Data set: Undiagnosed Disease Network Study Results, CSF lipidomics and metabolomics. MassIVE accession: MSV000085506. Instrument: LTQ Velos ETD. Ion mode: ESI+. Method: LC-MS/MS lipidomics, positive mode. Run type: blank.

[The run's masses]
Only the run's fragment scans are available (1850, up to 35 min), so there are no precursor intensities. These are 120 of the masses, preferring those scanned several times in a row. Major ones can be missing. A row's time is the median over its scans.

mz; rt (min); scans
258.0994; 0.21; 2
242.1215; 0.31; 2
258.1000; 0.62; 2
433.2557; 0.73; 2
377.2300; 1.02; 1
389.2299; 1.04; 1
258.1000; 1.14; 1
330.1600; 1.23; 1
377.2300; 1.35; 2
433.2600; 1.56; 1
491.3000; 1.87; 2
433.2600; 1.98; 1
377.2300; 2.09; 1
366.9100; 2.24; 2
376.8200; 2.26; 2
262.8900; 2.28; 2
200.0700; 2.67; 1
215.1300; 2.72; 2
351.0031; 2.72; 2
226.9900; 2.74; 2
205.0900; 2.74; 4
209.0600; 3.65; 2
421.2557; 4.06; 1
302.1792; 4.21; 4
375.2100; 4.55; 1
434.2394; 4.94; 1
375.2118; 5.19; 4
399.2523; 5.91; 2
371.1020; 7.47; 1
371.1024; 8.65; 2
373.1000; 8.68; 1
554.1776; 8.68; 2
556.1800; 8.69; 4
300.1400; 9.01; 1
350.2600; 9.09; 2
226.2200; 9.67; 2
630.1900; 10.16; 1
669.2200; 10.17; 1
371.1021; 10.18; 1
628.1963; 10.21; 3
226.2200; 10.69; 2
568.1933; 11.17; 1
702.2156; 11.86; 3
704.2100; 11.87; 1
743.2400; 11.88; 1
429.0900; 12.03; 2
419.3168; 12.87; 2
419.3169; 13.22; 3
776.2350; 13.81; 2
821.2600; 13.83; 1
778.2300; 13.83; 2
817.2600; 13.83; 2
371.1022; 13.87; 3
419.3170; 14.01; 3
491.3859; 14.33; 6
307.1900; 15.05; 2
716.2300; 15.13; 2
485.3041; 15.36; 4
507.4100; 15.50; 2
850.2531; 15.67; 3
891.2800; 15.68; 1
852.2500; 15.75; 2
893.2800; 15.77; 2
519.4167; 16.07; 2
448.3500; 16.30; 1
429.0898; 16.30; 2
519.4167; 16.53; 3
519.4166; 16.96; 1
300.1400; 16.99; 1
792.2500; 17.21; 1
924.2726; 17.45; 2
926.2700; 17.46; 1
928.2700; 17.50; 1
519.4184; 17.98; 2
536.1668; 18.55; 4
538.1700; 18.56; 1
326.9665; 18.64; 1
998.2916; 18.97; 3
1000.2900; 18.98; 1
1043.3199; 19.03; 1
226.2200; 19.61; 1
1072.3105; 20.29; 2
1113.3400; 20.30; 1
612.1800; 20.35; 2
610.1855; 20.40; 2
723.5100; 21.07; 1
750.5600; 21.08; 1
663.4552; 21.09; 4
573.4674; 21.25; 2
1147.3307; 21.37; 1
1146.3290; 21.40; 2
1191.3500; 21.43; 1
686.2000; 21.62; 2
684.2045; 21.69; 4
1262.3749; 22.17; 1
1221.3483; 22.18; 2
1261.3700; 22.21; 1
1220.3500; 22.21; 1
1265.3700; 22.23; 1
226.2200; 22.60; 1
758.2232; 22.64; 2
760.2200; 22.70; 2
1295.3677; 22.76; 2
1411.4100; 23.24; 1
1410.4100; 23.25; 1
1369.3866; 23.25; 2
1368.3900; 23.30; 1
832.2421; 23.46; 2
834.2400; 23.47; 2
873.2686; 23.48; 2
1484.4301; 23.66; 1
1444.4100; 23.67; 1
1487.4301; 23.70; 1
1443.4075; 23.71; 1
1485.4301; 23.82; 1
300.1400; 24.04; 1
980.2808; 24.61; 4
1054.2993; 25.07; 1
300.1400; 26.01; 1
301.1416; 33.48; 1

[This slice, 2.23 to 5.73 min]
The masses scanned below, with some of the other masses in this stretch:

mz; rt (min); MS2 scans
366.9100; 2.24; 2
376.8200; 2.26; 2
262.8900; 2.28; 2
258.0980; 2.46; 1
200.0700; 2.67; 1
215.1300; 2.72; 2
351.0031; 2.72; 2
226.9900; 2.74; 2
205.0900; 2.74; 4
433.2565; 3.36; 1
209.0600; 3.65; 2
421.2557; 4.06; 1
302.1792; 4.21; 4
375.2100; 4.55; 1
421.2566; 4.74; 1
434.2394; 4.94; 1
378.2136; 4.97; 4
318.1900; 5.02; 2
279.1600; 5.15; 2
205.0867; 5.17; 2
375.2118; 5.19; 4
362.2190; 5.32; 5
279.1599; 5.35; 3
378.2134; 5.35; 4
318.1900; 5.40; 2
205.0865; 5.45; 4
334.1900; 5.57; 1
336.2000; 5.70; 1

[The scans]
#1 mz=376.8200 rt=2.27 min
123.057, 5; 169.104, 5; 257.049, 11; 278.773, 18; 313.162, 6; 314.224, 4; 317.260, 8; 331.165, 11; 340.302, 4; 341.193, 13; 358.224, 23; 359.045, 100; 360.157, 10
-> Reads as inorganic or metal-containing ion. This scan alone may not settle the call. (p = 0.78)

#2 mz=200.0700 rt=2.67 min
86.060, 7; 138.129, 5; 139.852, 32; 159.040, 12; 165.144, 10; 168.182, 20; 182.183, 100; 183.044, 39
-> Losses from the precursor: NH3 to 183.044. Small ions: 86.060 C4H8NO+. No confident formula. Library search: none.

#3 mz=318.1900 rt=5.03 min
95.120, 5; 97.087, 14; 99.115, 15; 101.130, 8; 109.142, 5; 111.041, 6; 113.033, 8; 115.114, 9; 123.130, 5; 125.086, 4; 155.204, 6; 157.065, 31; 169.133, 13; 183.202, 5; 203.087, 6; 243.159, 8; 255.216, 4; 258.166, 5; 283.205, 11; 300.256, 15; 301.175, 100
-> Ion formula C15H28NO6+; adduct and structure open. This scan alone may not settle the call. Much of the strong signal is not assigned to this ion.

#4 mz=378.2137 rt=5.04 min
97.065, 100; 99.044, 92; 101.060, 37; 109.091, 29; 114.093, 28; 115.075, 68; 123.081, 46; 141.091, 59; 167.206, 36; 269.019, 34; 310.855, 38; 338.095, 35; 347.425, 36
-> Best ion formula, uncertain: C17H32NO8+. This spectrum alone may not be enough to confirm it. (p = 0.50).
Assigned peaks: 141.091: C8H13O2+ | 123.081: C8H11O+ | 115.075: C6H11O2+ | 101.060: C5H9O2+ | 99.044: C5H7O2+ | 97.065: C6H9O+

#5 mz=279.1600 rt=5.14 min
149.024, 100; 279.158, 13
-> [M+H]+ of C16H22O4; a weak lead is Dibutyl phthalate, CCCCOC(=O)c1ccccc1C(=O)OCCCC or something close to it. (p = 0.52). Class: Benzene and substituted derivatives.
Assigned peaks: 279.158: precursor | 149.024: C8H5O3+

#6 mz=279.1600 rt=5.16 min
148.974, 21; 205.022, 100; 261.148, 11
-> Ion formula C16H23O4+; adduct and structure open. This scan alone may not settle the call. Much of the strong signal is not assigned to this ion.

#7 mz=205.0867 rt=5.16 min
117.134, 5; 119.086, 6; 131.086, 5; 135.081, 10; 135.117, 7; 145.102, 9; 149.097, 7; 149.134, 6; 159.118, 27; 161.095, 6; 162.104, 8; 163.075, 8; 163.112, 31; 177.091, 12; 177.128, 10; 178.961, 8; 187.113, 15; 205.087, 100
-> Best ion formula, uncertain: C12H13O3+. This scan alone may not settle the call.

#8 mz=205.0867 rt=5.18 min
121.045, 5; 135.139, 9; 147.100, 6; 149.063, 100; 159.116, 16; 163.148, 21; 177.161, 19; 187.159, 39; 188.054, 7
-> Best ion formula, uncertain: C12H13O3+. This scan alone may not settle the call. Much of the strong signal is not assigned to this ion.

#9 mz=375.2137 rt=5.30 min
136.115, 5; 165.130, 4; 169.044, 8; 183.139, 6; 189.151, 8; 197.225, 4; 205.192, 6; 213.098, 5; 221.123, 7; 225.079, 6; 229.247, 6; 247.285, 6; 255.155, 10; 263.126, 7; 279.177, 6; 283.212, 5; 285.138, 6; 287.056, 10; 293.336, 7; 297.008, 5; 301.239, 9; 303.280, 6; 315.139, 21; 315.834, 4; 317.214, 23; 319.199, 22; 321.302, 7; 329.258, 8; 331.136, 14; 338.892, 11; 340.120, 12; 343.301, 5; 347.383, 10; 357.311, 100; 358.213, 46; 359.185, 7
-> Best ion formula, uncertain: C20H32NaO5+.

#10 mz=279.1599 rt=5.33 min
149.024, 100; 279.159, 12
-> [M+H]+ of C16H22O4; a weak lead is Dibutyl phthalate, CCCCOC(=O)c1ccccc1C(=O)OCCCC or something close to it. (p = 0.51).
Assigned peaks: 279.159: precursor | 149.024: C8H5O3+

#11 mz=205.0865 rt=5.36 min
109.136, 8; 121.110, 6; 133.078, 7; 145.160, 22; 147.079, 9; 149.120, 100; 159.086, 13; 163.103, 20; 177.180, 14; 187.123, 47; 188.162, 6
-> Best ion formula, uncertain: C12H13O3+. This scan alone may not settle the call. Much of the strong signal is not assigned to this ion.

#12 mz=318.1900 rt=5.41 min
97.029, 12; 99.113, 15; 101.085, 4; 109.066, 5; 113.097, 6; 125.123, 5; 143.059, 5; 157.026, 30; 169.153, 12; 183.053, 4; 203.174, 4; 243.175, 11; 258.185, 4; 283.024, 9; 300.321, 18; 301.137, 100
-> Ion formula C15H28NO6+; adduct and structure open. This scan alone may not settle the call. Much of the strong signal is not assigned to this ion.

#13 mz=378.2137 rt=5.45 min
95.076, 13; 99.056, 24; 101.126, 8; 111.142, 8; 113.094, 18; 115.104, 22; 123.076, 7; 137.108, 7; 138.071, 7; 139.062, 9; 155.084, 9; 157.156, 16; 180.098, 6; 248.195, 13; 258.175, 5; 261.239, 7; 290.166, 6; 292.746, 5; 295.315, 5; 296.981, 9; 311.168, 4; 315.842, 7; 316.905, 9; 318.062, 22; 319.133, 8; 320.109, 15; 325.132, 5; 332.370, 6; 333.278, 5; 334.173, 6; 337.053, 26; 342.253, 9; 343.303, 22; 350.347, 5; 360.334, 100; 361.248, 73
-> Small ions: 137.108 C8H13N2+, 99.056 C4H7N2O+. No confident formula. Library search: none.

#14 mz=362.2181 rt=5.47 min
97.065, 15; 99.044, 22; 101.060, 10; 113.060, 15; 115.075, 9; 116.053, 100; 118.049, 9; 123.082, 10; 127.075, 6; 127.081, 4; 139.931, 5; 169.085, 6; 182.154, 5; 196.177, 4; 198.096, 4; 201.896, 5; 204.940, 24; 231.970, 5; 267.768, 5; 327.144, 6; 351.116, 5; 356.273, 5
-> Best ion formula, uncertain: C17H32NO7+. This spectrum alone may not be enough to confirm it.

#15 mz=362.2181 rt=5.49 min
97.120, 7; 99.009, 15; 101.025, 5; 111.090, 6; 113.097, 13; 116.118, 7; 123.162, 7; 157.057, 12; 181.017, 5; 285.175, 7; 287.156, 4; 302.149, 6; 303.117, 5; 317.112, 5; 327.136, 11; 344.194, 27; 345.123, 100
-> Small ions: 116.118 C5H14N3+, 113.097 C7H13O+, 99.009 C4H3O3+. No confident formula. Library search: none.

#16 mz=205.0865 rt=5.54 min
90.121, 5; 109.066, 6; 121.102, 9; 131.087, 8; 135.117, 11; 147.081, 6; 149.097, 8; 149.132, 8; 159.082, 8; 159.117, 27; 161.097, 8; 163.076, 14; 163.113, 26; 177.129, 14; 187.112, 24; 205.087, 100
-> Best ion formula, uncertain: C12H13O3+. This scan alone may not settle the call.

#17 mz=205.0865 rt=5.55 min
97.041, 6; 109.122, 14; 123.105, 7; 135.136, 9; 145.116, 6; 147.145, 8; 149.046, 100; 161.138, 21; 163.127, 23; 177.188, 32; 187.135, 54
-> Best ion formula, uncertain: C12H13O3+. This scan alone may not settle the call. Much of the strong signal is not assigned to this ion.

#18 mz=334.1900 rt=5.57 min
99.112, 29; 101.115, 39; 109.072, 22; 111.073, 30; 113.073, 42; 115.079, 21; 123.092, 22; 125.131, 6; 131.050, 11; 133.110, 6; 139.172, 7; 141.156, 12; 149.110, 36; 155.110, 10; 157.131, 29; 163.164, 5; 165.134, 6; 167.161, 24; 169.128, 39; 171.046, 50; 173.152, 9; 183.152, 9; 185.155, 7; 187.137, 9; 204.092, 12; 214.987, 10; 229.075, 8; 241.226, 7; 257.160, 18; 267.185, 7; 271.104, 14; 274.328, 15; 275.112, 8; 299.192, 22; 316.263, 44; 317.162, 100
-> Losses from the precursor: NH3 to 317.162. Small ions: 123.092 C7H11N2+. No confident formula. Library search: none.

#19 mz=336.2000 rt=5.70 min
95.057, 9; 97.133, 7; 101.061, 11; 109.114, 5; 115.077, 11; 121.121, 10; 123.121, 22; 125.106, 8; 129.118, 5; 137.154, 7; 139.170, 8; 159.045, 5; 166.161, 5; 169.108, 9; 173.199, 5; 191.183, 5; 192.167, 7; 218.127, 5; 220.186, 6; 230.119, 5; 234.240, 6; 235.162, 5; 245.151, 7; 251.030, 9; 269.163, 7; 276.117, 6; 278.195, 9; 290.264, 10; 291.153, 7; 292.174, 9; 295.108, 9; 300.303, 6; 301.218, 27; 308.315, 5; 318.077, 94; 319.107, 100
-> Small ions: 115.077 C6H11O2+, 101.061 C5H9O2+. No confident formula. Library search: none.

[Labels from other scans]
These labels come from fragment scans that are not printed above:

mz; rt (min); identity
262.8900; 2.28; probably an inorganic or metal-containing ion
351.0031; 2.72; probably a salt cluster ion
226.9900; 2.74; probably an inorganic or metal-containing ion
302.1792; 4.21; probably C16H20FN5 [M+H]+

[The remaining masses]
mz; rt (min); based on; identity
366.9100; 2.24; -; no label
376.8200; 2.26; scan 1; probably an inorganic or metal-containing ion
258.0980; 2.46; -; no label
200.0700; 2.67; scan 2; no label
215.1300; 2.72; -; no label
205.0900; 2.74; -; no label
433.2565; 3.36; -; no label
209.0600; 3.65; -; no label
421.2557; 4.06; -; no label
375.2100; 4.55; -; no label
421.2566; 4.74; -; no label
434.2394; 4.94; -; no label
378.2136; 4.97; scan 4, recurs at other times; tentatively C17H32NO8+ (perhaps background, or a peak's tail)
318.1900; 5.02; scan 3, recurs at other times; probably C15H28NO6+ (the spectrum may be mixed) (perhaps background, or a peak's tail)
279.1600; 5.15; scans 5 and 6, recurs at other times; tentatively Dibutyl phthalate or an isomer, C16H22O4 [M+H]+, usually a lab contaminant (perhaps background, or a peak's tail)
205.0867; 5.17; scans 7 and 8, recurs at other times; tentatively C12H13O3+ (perhaps background, or a peak's tail)
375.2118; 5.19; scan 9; tentatively C20H32NaO5+
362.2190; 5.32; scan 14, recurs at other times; tentatively C17H32NO7+ (perhaps background, or a peak's tail)
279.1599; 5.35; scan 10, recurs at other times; tentatively Dibutyl phthalate or an isomer, C16H22O4 [M+H]+, usually a lab contaminant (perhaps background, or a peak's tail)
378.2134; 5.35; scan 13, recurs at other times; no label (perhaps background, or a peak's tail)
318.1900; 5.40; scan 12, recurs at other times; probably C15H28NO6+ (the spectrum may be mixed) (perhaps background, or a peak's tail)
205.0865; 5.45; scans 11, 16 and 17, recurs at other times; tentatively C12H13O3+ (the spectrum may be mixed) (perhaps background, or a peak's tail)
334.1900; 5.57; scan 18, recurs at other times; no label (perhaps background, or a peak's tail)
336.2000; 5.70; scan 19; no label